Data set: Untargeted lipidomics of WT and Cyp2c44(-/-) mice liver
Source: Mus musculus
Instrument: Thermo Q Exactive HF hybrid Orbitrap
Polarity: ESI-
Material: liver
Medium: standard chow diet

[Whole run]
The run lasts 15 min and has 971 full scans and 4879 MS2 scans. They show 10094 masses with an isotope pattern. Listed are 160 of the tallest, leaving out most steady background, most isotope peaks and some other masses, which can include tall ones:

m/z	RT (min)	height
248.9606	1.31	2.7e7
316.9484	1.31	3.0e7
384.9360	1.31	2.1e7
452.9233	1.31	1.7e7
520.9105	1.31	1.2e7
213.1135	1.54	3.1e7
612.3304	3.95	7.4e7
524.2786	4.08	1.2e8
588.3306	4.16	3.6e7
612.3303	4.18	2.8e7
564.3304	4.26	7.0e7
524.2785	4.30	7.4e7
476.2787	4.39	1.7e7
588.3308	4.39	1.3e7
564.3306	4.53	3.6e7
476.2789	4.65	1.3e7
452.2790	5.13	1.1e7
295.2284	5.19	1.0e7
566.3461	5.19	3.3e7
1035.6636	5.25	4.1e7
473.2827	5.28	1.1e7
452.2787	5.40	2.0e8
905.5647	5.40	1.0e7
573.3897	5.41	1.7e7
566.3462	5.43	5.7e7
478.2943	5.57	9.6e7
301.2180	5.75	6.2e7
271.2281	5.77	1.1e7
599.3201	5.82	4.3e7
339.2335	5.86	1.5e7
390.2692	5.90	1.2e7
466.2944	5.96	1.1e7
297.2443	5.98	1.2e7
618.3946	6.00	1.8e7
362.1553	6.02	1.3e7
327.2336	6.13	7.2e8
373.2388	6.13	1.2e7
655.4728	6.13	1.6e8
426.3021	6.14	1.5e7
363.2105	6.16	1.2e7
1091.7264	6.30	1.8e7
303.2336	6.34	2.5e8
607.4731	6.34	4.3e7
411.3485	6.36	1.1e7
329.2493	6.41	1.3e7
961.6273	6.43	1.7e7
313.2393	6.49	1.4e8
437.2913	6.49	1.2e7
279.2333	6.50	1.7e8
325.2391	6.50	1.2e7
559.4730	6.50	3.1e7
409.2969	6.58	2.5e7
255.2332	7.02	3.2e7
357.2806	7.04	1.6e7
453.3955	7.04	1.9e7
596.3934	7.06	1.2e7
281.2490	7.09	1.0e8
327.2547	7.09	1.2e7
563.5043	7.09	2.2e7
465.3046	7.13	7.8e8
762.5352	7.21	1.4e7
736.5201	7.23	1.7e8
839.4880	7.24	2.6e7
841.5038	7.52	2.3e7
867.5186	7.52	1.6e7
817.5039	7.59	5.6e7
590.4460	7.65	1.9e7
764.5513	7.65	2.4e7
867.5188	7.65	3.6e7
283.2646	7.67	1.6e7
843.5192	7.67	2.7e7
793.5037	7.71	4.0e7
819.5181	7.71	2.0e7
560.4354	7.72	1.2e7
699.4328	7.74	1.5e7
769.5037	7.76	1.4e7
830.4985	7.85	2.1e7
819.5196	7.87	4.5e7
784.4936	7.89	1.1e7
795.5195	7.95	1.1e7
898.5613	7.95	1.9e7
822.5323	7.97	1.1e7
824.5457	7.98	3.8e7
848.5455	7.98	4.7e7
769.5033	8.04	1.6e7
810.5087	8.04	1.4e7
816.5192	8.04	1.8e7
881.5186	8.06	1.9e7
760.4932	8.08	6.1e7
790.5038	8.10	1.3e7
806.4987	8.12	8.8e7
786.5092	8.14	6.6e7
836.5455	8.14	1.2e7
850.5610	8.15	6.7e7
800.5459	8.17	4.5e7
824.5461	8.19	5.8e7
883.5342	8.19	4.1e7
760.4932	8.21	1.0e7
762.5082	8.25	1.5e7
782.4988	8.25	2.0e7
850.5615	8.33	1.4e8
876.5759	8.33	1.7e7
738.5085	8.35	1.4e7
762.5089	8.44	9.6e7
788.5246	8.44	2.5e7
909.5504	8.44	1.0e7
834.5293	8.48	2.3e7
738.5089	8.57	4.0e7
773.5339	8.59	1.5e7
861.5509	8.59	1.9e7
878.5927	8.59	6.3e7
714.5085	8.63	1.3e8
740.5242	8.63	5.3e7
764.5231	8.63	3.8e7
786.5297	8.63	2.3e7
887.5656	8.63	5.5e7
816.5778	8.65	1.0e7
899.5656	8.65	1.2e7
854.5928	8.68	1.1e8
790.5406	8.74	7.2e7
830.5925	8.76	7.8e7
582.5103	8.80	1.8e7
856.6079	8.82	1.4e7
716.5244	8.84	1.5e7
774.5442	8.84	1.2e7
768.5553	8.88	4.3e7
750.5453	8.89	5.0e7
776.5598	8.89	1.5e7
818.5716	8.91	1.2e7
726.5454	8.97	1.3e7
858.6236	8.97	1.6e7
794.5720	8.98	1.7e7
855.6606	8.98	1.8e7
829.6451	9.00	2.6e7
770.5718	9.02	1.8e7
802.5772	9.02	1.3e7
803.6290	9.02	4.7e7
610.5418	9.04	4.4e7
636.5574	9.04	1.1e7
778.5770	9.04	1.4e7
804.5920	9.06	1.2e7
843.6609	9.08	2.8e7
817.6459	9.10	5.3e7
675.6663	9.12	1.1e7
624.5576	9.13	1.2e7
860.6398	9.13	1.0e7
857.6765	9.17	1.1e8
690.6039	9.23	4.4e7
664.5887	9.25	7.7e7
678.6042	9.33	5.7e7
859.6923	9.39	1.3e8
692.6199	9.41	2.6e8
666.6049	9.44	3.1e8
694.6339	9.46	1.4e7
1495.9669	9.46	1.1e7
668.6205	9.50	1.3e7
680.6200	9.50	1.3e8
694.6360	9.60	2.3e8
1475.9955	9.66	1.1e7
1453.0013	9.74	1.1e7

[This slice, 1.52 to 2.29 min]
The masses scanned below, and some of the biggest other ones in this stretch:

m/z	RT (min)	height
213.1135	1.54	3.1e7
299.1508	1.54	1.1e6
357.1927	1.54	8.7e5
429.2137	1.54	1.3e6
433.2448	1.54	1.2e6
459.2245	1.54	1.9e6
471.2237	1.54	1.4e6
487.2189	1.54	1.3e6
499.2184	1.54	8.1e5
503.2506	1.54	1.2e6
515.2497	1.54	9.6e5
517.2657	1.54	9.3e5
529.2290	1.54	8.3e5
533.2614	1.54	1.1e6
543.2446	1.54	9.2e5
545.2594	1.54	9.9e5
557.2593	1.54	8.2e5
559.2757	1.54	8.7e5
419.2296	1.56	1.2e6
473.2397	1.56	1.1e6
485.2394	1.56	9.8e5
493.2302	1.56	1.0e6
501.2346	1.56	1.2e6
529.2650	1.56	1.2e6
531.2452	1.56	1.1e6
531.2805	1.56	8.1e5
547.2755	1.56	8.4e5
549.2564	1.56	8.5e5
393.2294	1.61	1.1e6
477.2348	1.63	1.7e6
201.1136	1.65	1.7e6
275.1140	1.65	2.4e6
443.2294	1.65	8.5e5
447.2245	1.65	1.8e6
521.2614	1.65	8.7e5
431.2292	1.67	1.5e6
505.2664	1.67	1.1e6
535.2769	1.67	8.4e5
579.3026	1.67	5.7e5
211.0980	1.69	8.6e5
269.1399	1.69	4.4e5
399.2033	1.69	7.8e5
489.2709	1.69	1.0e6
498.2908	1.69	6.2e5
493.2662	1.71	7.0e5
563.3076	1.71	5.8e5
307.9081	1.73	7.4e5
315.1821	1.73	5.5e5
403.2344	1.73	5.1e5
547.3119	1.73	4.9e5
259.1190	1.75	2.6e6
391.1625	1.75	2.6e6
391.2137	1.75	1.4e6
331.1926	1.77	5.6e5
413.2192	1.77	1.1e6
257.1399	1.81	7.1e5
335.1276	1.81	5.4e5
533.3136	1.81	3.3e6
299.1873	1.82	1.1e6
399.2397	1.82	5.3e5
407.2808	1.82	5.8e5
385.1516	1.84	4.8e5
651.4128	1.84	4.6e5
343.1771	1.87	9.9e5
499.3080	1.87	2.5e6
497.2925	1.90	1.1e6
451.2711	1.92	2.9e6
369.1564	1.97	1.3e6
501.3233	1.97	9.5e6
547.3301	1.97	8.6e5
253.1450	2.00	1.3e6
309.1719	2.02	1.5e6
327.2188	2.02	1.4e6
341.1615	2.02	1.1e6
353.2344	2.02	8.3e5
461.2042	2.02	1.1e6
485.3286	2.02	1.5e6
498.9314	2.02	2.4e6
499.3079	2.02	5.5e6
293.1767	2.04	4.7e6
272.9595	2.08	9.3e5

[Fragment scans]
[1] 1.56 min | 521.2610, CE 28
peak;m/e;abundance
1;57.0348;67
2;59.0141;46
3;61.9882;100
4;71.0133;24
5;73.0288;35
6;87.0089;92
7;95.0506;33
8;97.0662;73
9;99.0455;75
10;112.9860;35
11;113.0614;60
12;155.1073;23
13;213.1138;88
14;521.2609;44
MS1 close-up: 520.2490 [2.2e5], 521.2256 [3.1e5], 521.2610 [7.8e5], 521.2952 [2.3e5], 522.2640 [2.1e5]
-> Tentative composition C24H41O12-. Another ion of the same compound would help confirm this. Confidence 0.81.
Fragment ions:
- 57.0348: C3H5O-
- 59.0141: C2H3O2-
- 71.0133: C3H3O2-
- 73.0288: C3H5O2-
- 87.0089: C3H3O3-
- 95.0506: C6H7O-
- 97.0662: C6H9O-
- 99.0455: C5H7O2-
- 113.0614: C6H9O2-
- 155.1073: C9H15O2-
- 213.1138: C11H17O4-
- 521.2609: precursor

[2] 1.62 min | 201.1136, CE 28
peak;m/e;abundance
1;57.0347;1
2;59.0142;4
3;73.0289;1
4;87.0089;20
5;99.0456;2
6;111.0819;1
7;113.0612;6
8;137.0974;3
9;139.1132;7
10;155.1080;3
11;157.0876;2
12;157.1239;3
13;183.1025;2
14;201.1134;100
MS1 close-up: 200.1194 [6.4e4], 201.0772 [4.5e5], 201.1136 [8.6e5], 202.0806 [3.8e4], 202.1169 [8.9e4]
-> Composition C10H17O4-; not identified further. Confidence 1.00.
Fragment ions:
- 57.0347: C3H5O-
- 59.0142: C2H3O2-
- 73.0289: C3H5O2-
- 87.0089: C3H3O3-
- 99.0456: C5H7O2-
- 111.0819: C7H11O-
- 113.0612: C6H9O2-
- 137.0974: C9H13O-
- 139.1132: C9H15O-
- 155.1080: C9H15O2-
- 157.0876: C8H13O3-
- 157.1239: C9H17O2-
- 183.1025: C10H15O3-
- 201.1134: precursor

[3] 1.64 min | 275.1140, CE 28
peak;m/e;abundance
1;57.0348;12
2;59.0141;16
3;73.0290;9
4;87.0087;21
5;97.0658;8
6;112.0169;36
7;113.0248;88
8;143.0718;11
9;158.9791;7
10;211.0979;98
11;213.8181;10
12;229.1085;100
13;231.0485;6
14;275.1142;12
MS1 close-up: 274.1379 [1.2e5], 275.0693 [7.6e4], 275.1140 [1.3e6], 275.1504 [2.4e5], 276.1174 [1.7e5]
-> Composition C12H19O7-; not identified further. Confidence 1.00.
Fragment ions:
- 57.0348: C3H5O-
- 59.0141: C2H3O2-
- 73.0290: C3H5O2-
- 87.0087: C3H3O3-
- 97.0658: C6H9O-
- 112.0169: C5H4O3-•
- 113.0248: C5H5O3-
- 143.0718: C7H11O3-
- 211.0979: C11H15O4-
- 229.1085: C11H17O5-
- 275.1142: precursor

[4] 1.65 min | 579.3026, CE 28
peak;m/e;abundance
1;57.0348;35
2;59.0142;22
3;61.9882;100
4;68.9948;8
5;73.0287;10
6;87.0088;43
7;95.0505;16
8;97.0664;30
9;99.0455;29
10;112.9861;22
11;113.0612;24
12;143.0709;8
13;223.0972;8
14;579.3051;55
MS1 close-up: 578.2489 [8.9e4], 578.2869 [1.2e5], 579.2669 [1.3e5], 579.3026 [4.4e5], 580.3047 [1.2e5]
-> Tentative composition C27H47O13-. Confidence 0.56.
Fragment ions:
- 57.0348: C3H5O-
- 59.0142: C2H3O2-
- 73.0287: C3H5O2-
- 87.0088: C3H3O3-
- 95.0505: C6H7O-
- 97.0664: C6H9O-
- 99.0455: C5H7O2-
- 113.0612: C6H9O2-
- 143.0709: C7H11O3-
- 223.0972: C12H15O4-
- 579.3051: precursor

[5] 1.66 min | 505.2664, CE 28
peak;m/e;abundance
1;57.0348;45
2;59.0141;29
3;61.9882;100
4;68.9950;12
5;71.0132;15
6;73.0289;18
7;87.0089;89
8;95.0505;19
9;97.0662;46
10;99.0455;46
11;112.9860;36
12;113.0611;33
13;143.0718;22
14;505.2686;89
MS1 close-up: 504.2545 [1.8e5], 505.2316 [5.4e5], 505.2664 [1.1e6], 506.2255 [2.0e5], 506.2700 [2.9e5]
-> Tentative composition C24H41O11-. Confidence 0.59.
Fragment ions:
- 57.0348: C3H5O-
- 59.0141: C2H3O2-
- 71.0132: C3H3O2-
- 73.0289: C3H5O2-
- 87.0089: C3H3O3-
- 95.0505: C6H7O-
- 97.0662: C6H9O-
- 99.0455: C5H7O2-
- 113.0611: C6H9O2-
- 143.0718: C7H11O3-
- 505.2686: precursor

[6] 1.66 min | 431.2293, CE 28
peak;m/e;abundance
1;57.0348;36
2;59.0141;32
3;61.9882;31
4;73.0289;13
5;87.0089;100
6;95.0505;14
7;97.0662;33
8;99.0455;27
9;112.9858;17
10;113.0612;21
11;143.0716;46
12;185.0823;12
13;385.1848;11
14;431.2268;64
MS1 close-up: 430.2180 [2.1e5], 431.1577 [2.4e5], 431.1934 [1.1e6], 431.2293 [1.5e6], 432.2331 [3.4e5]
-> Low-mass fragments fit 143.0716 C7H11O3-, 113.0612 C6H9O2-, 99.0455 C5H7O2-, 97.0662 C6H9O-, 95.0505 C6H7O-, 87.0089 C3H3O3-, 59.0141 C2H3O2-, 57.0348 C3H5O-. Formula candidates: C22H31N4O5-, score 0.09.

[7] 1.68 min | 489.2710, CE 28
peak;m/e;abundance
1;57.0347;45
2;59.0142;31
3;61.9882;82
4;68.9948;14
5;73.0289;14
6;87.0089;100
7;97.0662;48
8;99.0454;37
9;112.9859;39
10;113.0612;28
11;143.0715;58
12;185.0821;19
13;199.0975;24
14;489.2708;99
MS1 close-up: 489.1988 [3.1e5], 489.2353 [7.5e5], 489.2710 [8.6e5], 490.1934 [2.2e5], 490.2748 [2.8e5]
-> Tentative composition C24H41O10-. Confidence 0.82. The spectrum may be mixed.
Fragment ions:
- 57.0347: C3H5O-
- 59.0142: C2H3O2-
- 73.0289: C3H5O2-
- 87.0089: C3H3O3-
- 97.0662: C6H9O-
- 99.0454: C5H7O2-
- 113.0612: C6H9O2-
- 143.0715: C7H11O3-
- 185.0821: C9H13O4-
- 199.0975: C10H15O4-
- 489.2708: precursor

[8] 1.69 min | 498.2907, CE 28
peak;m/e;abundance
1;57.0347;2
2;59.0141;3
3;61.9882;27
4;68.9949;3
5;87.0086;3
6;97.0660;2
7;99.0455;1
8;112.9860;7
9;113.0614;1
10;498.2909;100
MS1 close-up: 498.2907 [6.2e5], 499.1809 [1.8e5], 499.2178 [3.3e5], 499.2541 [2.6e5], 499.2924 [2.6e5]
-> Low-mass fragments fit 97.0660 C6H9O-, 87.0086 C3H3O3-, 59.0141 C2H3O2-, 57.0347 C3H5O-.

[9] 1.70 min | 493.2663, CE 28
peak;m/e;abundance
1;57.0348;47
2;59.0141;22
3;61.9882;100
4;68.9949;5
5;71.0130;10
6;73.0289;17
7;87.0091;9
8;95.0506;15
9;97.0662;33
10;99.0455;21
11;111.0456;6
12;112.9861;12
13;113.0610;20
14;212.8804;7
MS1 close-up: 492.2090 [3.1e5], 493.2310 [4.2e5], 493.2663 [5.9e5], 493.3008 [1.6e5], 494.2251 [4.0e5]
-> Low-mass fragments fit 113.0610 C6H9O2-, 111.0456 C6H7O2-, 99.0455 C5H7O2-, 97.0662 C6H9O-, 95.0506 C6H7O-, 87.0091 C3H3O3-, 59.0141 C2H3O2-, 57.0348 C3H5O-. The spectrum may be mixed.

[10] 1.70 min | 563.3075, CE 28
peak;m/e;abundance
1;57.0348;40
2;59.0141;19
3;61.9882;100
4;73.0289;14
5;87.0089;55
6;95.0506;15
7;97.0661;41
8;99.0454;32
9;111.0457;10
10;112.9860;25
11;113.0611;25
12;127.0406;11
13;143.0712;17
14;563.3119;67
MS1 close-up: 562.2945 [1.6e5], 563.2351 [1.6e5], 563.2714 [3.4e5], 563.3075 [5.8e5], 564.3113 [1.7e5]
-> Low-mass fragments fit 127.0406 C6H7O3-, 113.0611 C6H9O2-, 111.0457 C6H7O2-, 99.0454 C5H7O2-, 97.0661 C6H9O-, 95.0506 C6H7O-, 87.0089 C3H3O3-, 59.0141 C2H3O2-, 57.0348 C3H5O-.

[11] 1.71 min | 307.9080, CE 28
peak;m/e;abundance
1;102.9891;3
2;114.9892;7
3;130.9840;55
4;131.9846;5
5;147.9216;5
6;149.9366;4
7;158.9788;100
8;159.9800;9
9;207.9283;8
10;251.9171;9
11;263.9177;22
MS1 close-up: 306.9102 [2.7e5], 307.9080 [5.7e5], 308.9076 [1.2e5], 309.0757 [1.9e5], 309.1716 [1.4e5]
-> Likely inorganic or metal-containing ion. Confidence 0.80.

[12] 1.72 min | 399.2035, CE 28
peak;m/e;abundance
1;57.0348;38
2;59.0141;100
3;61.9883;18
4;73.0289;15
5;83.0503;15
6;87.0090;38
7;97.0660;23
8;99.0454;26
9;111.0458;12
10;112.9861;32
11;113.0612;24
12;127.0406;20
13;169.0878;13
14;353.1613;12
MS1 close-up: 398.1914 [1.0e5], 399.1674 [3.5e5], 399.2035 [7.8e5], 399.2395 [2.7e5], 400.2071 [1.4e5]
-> Tentative composition C20H31O8-. Another ion of the same compound would help confirm this. Confidence 0.89. The spectrum may be mixed.
Fragment ions:
- 57.0348: C3H5O-
- 59.0141: C2H3O2-
- 73.0289: C3H5O2-
- 83.0503: C5H7O-
- 87.0090: C3H3O3-
- 97.0660: C6H9O-
- 99.0454: C5H7O2-
- 111.0458: C6H7O2-
- 113.0612: C6H9O2-
- 127.0406: C6H7O3-
- 169.0878: C9H13O3-
- 353.1613: C18H25O7-

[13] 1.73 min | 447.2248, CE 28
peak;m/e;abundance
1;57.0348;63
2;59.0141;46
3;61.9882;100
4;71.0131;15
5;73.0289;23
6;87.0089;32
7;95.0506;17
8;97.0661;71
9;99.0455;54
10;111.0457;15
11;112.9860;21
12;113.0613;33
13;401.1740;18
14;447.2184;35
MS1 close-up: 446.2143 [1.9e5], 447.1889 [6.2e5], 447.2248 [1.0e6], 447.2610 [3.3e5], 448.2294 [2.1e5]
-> Tentative composition C21H35O10-. Confidence 0.81. The spectrum may be mixed.
Fragment ions:
- 57.0348: C3H5O-
- 59.0141: C2H3O2-
- 71.0131: C3H3O2-
- 73.0289: C3H5O2-
- 87.0089: C3H3O3-
- 95.0506: C6H7O-
- 97.0661: C6H9O-
- 99.0455: C5H7O2-
- 111.0457: C6H7O2-
- 113.0613: C6H9O2-

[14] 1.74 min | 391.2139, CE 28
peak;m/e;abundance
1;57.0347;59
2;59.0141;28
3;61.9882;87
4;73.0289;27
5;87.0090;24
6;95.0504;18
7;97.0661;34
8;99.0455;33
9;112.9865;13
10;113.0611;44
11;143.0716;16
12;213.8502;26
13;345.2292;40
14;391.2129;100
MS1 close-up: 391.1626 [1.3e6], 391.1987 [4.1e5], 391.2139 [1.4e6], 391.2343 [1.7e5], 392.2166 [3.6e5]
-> Tentative composition C22H31O6-. Another ion of the same compound would help confirm this. Confidence 0.75. The spectrum may be mixed.
Fragment ions:
- 57.0347: C3H5O-
- 59.0141: C2H3O2-
- 73.0289: C3H5O2-
- 87.0090: C3H3O3-
- 95.0504: C6H7O-
- 97.0661: C6H9O-
- 99.0455: C5H7O2-
- 113.0611: C6H9O2-
- 143.0716: C7H11O3-
- 391.2129: precursor

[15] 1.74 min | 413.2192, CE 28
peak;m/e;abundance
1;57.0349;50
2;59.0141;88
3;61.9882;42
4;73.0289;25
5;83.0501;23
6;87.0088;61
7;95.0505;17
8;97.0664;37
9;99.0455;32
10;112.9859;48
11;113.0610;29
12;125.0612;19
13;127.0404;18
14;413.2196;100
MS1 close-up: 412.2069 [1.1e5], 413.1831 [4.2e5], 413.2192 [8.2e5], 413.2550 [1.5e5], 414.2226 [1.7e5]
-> Tentative composition C21H33O8-. Another ion of the same compound would help confirm this. Confidence 0.88.
Fragment ions:
- 57.0349: C3H5O-
- 59.0141: C2H3O2-
- 73.0289: C3H5O2-
- 83.0501: C5H7O-
- 87.0088: C3H3O3-
- 95.0505: C6H7O-
- 97.0664: C6H9O-
- 99.0455: C5H7O2-
- 113.0610: C6H9O2-
- 125.0612: C7H9O2-
- 127.0404: C6H7O3-
- 413.2196: precursor

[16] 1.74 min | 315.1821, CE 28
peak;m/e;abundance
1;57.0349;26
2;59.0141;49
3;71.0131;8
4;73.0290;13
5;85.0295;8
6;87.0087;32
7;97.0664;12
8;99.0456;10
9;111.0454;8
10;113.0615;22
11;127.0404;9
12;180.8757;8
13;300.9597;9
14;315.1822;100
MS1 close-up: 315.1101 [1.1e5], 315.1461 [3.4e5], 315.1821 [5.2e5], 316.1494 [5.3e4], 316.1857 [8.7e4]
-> Composition C16H27O6-; not identified further. Confidence 0.96.
Fragment ions:
- 57.0349: C3H5O-
- 59.0141: C2H3O2-
- 71.0131: C3H3O2-
- 73.0290: C3H5O2-
- 85.0295: C4H5O2-
- 87.0087: C3H3O3-
- 97.0664: C6H9O-
- 99.0456: C5H7O2-
- 111.0454: C6H7O2-
- 113.0615: C6H9O2-
- 127.0404: C6H7O3-
- 315.1822: precursor

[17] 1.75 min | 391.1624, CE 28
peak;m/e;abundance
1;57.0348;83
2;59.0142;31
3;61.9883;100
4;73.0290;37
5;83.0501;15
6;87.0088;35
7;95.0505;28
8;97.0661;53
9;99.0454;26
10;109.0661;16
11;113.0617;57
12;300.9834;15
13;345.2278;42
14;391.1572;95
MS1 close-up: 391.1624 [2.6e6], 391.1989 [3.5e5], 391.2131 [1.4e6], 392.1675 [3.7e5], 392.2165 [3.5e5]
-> Low-mass fragments fit 109.0661 C7H9O-, 99.0454 C5H7O2-, 97.0661 C6H9O-, 95.0505 C6H7O-, 87.0088 C3H3O3-, 83.0501 C5H7O-, 73.0290 C3H5O2-, 59.0142 C2H3O2-, 57.0348 C3H5O-.

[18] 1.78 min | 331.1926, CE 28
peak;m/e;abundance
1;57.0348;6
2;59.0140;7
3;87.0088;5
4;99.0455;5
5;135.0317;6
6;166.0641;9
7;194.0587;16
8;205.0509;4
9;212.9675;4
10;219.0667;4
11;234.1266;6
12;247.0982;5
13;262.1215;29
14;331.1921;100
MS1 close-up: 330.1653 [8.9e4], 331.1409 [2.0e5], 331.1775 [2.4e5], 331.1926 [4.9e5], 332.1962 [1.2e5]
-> Likely formula C20H28O4 ([M-H]-, ion C20H27O4-). Confidence 0.98.
Chance of each structure for C20H28O4 [M-H]-:
- CCC(C)C(=O)C1=C(O)C(=O)C(CC=C(C)C)(CC=C(C)C)C1=O 7%
- CC(C)=CCC1(CC=C(C)C)C(=O)C(=O)C(C(=O)CC(C)C)C1=O 6%
- something else 87%
Fragment ions:
- 57.0348: C3H5O-
- 59.0140: C2H3O2-
- 87.0088: C3H3O3-
- 99.0455: C5H7O2-
- 166.0641: C9H10O3-•
- 194.0587: C10H10O4-•
- 205.0509: C11H9O4-
- 219.0667: C12H11O4-
- 234.1266: C14H18O3-•
- 247.0982: C14H15O4-
- 262.1215: C15H18O4-•
- 331.1921: precursor

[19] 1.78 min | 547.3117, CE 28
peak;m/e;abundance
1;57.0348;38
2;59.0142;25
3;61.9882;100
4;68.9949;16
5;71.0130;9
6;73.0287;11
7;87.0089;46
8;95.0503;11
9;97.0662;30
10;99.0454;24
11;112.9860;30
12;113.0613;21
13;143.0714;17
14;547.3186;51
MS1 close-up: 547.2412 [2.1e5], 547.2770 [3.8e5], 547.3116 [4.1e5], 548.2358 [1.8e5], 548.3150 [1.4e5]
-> Low-mass fragments fit 143.0714 C7H11O3-, 113.0613 C6H9O2-, 99.0454 C5H7O2-, 97.0662 C6H9O-, 95.0503 C6H7O-, 87.0089 C3H3O3-, 59.0142 C2H3O2-, 57.0348 C3H5O-. The spectrum may be mixed.

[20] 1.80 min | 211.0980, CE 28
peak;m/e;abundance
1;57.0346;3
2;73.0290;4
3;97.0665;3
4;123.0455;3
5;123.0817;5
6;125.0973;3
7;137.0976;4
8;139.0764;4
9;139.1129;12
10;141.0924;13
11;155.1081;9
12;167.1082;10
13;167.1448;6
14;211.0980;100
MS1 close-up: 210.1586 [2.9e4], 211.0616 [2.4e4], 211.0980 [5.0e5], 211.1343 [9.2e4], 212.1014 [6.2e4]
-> Composition C11H15O4-; not identified further. Confidence 1.00.
Fragment ions:
- 57.0346: C3H5O-
- 73.0290: C3H5O2-
- 97.0665: C6H9O-
- 123.0455: C7H7O2-
- 123.0817: C8H11O-
- 125.0973: C8H13O-
- 137.0976: C9H13O-
- 139.0764: C8H11O2-
- 139.1129: C9H15O-
- 141.0924: C8H13O2-
- 155.1081: C9H15O2-
- 167.1082: C10H15O2-
- 211.0980: precursor

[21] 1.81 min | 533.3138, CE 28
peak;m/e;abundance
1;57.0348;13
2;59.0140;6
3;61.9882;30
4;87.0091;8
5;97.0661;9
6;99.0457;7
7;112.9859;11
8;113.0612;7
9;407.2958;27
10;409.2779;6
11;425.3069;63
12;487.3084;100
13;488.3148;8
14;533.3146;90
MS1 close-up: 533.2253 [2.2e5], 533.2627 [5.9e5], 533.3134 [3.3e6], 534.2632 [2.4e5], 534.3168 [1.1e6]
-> Losses from the precursor: CH2O2 to 487.3084. Low-mass fragments fit 113.0612 C6H9O2-, 99.0457 C5H7O2-, 97.0661 C6H9O-, 87.0091 C3H3O3-, 59.0140 C2H3O2-, 57.0348 C3H5O-. Formula candidates: C31H41N4O4-, score 0.45.

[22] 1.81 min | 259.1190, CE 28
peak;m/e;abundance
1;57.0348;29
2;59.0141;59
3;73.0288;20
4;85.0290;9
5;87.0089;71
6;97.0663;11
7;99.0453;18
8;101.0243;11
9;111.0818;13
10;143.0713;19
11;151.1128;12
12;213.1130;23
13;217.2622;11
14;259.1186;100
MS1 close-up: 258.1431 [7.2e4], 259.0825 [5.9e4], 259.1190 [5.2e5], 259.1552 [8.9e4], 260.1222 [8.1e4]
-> Composition C12H19O6-; not identified further. Confidence 0.99.
Fragment ions:
- 57.0348: C3H5O-
- 59.0141: C2H3O2-
- 73.0288: C3H5O2-
- 85.0290: C4H5O2-
- 87.0089: C3H3O3-
- 97.0663: C6H9O-
- 99.0453: C5H7O2-
- 101.0243: C4H5O3-
- 111.0818: C7H11O-
- 143.0713: C7H11O3-
- 151.1128: C10H15O-
- 213.1130: C11H17O4-
- 259.1186: precursor

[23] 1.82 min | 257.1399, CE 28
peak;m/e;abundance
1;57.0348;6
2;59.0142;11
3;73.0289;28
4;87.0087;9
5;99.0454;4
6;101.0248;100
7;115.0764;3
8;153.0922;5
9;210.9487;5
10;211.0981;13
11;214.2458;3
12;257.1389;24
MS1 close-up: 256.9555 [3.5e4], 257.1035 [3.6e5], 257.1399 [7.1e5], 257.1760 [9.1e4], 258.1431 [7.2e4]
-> Composition C13H21O5-; not identified further. Confidence 0.99.
Fragment ions:
- 57.0348: C3H5O-
- 59.0142: C2H3O2-
- 73.0289: C3H5O2-
- 87.0087: C3H3O3-
- 101.0248: C4H5O3-
- 153.0922: C9H13O2-
- 211.0981: C11H15O4-
- 257.1389: precursor

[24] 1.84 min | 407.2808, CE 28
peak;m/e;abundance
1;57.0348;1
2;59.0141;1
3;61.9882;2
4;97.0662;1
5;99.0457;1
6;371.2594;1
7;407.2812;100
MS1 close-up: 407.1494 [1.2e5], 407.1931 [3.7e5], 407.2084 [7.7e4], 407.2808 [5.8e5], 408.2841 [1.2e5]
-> Composition C24H39O5-; not identified further. Confidence 0.96. Likely class: Steroids and steroid derivatives. The spectrum may be mixed.
Fragment ions:
- 57.0348: C3H5O-
- 59.0141: C2H3O2-
- 97.0662: C6H9O-
- 99.0457: C5H7O2-
- 371.2594: C24H35O3-
- 407.2812: precursor

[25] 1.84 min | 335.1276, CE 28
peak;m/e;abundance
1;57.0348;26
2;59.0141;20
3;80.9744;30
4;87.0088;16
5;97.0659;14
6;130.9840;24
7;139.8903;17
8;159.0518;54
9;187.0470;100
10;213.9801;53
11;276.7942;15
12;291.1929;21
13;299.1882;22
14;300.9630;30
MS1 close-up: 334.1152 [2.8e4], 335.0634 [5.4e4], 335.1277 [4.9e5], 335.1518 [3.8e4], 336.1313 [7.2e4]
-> Low-mass fragments fit 97.0659 C6H9O-, 87.0088 C3H3O3-, 59.0141 C2H3O2-, 57.0348 C3H5O-.

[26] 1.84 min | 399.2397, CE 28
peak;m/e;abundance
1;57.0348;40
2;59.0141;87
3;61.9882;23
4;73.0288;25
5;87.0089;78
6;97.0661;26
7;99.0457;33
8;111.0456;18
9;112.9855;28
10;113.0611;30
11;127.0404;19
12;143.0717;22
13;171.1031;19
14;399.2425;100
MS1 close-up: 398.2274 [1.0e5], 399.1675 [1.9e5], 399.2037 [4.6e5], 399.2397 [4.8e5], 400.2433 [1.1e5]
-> Formula candidates: C21H35O7-, score 0.89. Under C21H35O7-: assigned product ions: 171.1031 C9H15O3-, 143.0717 C7H11O3-, 127.0404 C6H7O3-, 113.0611 C6H9O2-, 111.0456 C6H7O2-, 99.0457 C5H7O2-, 97.0661 C6H9O-, 87.0089 C3H3O3-, 73.0288 C3H5O2-, 59.0141 C2H3O2-, 57.0348 C3H5O-. The spectrum may be mixed.

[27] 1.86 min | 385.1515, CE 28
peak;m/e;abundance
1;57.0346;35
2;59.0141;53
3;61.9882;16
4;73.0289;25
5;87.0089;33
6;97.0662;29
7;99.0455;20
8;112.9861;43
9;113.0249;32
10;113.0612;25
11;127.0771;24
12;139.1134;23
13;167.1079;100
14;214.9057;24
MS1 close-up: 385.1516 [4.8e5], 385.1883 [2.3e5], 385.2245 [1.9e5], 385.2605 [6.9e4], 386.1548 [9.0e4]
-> Low-mass fragments fit 139.1134 C9H15O-, 127.0771 C7H11O2-, 113.0612 C6H9O2-, 113.0249 C5H5O3-, 99.0455 C5H7O2-, 97.0662 C6H9O-, 87.0089 C3H3O3-, 59.0141 C2H3O2-, 57.0346 C3H5O-. Commonly read as 113.0249 (hexuronic acid or hexose fragment), though other structures fit. The spectrum may be mixed.

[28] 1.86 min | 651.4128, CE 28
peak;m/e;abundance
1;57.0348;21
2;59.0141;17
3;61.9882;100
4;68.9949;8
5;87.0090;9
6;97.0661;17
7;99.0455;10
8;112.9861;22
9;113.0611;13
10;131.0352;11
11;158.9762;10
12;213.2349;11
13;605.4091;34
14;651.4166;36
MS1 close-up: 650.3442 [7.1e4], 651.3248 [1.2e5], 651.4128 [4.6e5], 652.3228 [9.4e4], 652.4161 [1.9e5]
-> Tentative composition C36H59O10-. The call may need more than this one scan.

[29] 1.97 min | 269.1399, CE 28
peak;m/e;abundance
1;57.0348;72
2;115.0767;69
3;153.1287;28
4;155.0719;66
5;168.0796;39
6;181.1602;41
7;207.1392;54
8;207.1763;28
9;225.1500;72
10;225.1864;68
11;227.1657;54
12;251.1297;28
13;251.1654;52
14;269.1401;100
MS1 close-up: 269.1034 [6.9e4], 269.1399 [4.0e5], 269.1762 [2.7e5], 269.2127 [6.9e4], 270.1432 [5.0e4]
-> Tentative composition C14H21O5-. This scan alone may not settle the call. Confidence 0.82. The spectrum may be mixed.
Fragment ions:
- 57.0348: C3H5O-
- 115.0767: C6H11O2-
- 153.1287: C10H17O-
- 155.0719: C8H11O3-
- 168.0796: C9H12O3-•
- 181.1602: C12H21O-
- 207.1392: C13H19O2-
- 225.1500: C13H21O3-
- 251.1297: C14H19O4-
- 269.1401: precursor

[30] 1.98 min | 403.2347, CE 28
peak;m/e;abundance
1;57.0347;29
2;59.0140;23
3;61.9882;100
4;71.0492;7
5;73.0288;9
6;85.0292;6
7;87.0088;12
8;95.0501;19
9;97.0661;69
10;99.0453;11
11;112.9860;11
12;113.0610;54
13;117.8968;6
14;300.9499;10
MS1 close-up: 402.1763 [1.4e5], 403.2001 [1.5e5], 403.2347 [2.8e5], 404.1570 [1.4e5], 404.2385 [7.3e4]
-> Tentative composition C20H35O8-. Another ion of the same compound would help confirm this. Confidence 0.59.
Fragment ions:
- 57.0347: C3H5O-
- 59.0140: C2H3O2-
- 73.0288: C3H5O2-
- 85.0292: C4H5O2-
- 87.0088: C3H3O3-
- 95.0501: C6H7O-
- 97.0661: C6H9O-
- 99.0453: C5H7O2-
- 113.0610: C6H9O2-

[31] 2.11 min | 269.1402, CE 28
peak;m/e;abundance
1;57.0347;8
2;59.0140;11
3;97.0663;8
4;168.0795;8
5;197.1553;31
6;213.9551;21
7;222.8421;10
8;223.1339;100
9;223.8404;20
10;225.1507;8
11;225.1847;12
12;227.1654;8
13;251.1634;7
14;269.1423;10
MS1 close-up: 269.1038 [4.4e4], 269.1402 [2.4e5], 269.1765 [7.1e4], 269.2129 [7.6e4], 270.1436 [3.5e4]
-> Composition C14H21O5-; not identified further. Another ion of the same compound would help confirm this. Confidence 0.97.
Fragment ions:
- 57.0347: C3H5O-
- 59.0140: C2H3O2-
- 97.0663: C6H9O-
- 197.1553: C12H21O2-
- 223.1339: C13H19O3-
- 225.1507: C13H21O3-
- 269.1423: precursor

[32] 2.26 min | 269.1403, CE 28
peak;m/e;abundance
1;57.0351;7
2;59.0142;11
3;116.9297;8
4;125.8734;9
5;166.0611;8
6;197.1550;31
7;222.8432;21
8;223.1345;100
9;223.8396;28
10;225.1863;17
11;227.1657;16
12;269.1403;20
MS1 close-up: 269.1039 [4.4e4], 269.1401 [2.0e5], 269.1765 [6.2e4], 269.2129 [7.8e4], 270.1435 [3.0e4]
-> Composition C14H21O5-; not identified further. Another ion of the same compound would help confirm this. Confidence 0.95.
Fragment ions:
- 57.0351: C3H5O-
- 59.0142: C2H3O2-
- 197.1550: C12H21O2-
- 223.1345: C13H19O3-
- 269.1403: precursor

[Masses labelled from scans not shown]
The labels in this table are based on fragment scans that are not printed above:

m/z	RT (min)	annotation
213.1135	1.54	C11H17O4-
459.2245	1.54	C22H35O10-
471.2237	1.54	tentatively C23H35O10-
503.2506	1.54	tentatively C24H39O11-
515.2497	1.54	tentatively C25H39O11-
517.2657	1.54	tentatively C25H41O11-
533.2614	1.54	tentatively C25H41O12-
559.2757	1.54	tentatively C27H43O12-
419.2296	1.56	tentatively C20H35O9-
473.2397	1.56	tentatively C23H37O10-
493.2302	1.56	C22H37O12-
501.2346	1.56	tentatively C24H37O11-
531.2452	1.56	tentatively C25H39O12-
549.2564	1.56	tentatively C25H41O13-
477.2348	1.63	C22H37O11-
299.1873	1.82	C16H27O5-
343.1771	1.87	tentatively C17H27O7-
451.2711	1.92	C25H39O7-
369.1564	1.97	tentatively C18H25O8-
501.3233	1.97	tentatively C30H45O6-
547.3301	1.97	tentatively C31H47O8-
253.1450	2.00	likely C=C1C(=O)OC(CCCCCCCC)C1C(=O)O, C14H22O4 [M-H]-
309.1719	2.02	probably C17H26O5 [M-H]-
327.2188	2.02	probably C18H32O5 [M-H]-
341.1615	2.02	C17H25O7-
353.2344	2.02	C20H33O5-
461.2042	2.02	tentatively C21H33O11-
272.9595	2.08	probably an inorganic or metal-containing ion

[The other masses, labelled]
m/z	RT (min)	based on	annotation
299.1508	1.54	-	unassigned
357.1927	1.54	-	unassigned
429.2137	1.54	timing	probably [M-H-H2O]- of the molecule that gives 493.2302 (C21H36O10)
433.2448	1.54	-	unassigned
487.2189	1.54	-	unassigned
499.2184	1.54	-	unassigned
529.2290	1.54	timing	probably [M-H+CH3COONa]- of the molecule that gives 493.2302 (C21H36O10)
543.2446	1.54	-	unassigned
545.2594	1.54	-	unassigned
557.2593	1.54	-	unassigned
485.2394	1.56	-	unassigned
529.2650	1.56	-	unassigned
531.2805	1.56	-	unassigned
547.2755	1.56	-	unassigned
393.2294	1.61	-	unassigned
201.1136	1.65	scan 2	C10H17O4-
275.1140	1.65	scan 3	C12H19O7-
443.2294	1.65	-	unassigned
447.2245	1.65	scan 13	tentatively C21H35O10- (the spectrum may be mixed)
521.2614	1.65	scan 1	tentatively C24H41O12-
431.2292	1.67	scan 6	unassigned
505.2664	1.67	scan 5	tentatively C24H41O11-
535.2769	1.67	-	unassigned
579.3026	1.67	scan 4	tentatively C27H47O13-
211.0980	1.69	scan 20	C11H15O4-
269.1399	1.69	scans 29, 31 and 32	tentatively C14H21O5- (the spectrum may be mixed)
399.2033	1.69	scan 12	tentatively C20H31O8- (the spectrum may be mixed)
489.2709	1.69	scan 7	tentatively C24H41O10- (the spectrum may be mixed)
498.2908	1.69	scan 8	unassigned
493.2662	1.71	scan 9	unassigned
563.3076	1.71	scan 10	unassigned
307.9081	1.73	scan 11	probably an inorganic or metal-containing ion
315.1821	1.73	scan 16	C16H27O6-
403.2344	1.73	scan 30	tentatively C20H35O8-
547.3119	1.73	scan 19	unassigned
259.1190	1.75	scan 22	C12H19O6-
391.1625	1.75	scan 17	unassigned
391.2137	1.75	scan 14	tentatively C22H31O6- (the spectrum may be mixed)
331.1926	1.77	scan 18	probably C20H28O4 [M-H]-
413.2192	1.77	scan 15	tentatively C21H33O8-
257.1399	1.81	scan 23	C13H21O5-
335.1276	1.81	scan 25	unassigned
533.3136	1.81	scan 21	unassigned
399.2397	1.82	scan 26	unassigned
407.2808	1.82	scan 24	C24H39O5- (the spectrum may be mixed)
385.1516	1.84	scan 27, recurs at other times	unassigned (perhaps background, or a peak's tail)
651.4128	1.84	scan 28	tentatively C36H59O10-
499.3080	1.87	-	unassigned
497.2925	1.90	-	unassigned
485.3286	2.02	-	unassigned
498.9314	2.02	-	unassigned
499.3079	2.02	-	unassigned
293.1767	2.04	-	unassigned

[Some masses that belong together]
- At 1.56 min, 3 masses probably come from one molecule, C21H36O10: 493.2302 [M+HCOO]-, 529.2290 [M-H+CH3COONa]- and 429.2137 [M-H-H2O]-.